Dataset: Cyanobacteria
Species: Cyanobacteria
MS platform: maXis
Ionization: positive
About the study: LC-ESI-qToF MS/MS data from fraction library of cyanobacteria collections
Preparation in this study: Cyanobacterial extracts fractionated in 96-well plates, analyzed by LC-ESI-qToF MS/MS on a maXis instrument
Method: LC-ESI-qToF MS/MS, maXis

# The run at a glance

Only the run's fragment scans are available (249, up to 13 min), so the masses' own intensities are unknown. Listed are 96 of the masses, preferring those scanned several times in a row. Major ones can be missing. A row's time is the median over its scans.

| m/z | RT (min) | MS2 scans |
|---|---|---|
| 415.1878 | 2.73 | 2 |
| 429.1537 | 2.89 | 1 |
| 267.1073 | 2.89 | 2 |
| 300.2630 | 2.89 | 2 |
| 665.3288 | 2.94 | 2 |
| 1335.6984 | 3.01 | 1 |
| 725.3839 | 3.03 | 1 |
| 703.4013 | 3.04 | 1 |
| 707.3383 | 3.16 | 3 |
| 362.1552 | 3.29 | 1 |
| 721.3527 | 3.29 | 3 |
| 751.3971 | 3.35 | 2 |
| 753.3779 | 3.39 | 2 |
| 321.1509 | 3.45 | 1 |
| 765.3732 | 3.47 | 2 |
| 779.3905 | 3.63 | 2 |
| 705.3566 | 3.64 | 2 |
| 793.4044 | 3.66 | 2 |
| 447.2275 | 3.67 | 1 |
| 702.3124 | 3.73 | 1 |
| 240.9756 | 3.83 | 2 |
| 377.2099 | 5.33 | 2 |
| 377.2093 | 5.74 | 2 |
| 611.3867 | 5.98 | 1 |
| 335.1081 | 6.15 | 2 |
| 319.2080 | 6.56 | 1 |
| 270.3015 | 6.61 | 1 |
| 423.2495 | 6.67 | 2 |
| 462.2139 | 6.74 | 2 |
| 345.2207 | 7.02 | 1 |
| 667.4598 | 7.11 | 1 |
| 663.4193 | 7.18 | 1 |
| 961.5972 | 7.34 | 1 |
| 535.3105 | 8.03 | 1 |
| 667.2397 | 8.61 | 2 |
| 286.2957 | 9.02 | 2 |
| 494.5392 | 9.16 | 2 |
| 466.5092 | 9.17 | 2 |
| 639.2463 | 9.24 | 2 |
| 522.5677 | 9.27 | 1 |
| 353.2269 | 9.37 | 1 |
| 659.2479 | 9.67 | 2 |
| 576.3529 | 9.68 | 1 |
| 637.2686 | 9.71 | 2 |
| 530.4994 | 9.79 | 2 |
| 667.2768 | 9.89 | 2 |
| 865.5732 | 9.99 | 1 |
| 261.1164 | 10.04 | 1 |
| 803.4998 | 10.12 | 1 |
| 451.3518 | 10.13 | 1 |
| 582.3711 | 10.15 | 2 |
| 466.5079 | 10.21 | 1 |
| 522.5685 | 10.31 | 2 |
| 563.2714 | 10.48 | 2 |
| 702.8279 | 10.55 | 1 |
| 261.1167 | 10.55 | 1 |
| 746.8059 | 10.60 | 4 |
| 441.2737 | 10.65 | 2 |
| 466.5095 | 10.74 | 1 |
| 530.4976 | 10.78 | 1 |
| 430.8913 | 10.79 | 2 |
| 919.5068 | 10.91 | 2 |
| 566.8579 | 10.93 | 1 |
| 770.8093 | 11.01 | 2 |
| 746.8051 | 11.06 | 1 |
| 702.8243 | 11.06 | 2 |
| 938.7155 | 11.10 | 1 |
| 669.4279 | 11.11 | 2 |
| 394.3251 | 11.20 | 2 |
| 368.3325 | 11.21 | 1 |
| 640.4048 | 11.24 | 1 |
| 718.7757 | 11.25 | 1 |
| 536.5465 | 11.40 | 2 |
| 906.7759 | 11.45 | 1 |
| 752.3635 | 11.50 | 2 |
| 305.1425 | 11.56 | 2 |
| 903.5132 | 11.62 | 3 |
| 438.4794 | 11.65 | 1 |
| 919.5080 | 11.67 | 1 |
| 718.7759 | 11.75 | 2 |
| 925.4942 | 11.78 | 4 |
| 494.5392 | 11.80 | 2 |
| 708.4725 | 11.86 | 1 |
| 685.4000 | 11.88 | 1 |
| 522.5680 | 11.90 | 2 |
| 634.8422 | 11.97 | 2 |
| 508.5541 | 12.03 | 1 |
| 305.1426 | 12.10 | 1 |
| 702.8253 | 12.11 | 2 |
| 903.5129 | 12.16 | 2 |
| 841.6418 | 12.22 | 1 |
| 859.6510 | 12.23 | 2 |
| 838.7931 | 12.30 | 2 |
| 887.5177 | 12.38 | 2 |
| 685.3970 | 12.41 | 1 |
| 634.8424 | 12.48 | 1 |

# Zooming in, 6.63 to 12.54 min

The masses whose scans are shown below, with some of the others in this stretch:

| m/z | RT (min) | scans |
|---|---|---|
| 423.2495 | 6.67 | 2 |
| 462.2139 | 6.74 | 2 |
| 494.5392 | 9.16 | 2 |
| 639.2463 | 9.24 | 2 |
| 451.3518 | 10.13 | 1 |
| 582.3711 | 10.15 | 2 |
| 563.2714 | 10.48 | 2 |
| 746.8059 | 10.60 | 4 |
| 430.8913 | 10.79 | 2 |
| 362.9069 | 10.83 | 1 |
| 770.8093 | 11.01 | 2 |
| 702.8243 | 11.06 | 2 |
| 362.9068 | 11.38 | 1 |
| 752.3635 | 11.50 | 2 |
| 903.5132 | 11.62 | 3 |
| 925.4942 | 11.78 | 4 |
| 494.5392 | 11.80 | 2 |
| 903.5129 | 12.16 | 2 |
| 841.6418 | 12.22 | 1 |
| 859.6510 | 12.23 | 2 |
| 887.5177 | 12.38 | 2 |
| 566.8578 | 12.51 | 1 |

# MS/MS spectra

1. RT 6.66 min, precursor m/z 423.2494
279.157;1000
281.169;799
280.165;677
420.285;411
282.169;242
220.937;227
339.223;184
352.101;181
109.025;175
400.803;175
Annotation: Tentative composition C25H36NaO4+. This ion alone may not settle the call. Estimated probability 0.52.
Assigned peaks: m/z 109.025 C4H6NaO2+ | m/z 281.169 C14H26NaO4+ (C11H10 lost)

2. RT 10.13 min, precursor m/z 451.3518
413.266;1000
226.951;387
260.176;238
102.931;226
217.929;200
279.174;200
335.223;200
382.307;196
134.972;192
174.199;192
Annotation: Tentative composition C29H48NaO2+. This ion alone may not settle the call.

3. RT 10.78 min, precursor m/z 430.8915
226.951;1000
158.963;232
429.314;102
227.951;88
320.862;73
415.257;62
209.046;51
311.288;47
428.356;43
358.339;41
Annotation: Likely inorganic or metal-containing ion. Estimated probability 0.80.

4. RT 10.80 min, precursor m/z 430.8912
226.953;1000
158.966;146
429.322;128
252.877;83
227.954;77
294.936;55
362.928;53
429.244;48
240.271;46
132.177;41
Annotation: Likely inorganic or metal-containing ion. A better scan would help confirm this. Estimated probability 0.74.

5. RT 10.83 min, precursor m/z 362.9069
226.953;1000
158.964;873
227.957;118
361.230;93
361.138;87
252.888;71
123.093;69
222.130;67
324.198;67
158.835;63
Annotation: Likely inorganic or metal-containing ion. Estimated probability 0.80.

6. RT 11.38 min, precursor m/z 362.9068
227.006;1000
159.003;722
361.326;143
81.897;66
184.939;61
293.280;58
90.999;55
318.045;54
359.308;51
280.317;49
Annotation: Likely inorganic or metal-containing ion. A better scan would help confirm this. Estimated probability 0.52.

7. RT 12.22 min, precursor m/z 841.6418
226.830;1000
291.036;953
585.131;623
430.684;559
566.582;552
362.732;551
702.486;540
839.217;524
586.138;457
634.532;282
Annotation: Tentative composition C47H90N2O8P+. This ion alone may not settle the call.

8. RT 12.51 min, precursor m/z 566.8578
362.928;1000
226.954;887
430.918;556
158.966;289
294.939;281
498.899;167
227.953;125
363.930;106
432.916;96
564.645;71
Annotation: Likely inorganic or metal-containing ion. Estimated probability 0.80.

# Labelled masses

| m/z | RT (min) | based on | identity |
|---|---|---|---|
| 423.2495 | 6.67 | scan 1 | tentatively C25H36NaO4+ |
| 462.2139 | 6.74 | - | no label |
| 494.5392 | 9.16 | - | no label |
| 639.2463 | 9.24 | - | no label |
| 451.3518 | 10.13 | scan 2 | tentatively C29H48NaO2+ |
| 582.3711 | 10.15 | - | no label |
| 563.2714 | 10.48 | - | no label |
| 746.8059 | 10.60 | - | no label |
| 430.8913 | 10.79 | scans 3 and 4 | probably an inorganic or metal-containing ion |
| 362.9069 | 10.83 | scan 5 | probably an inorganic or metal-containing ion |
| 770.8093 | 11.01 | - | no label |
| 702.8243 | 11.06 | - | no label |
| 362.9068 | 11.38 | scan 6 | probably an inorganic or metal-containing ion |
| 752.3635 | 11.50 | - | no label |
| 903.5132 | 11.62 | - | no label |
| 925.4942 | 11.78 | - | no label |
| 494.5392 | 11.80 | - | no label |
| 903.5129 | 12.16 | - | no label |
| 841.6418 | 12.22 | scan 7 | tentatively C47H90N2O8P+ |
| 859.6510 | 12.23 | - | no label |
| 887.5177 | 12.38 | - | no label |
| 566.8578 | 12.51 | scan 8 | probably an inorganic or metal-containing ion |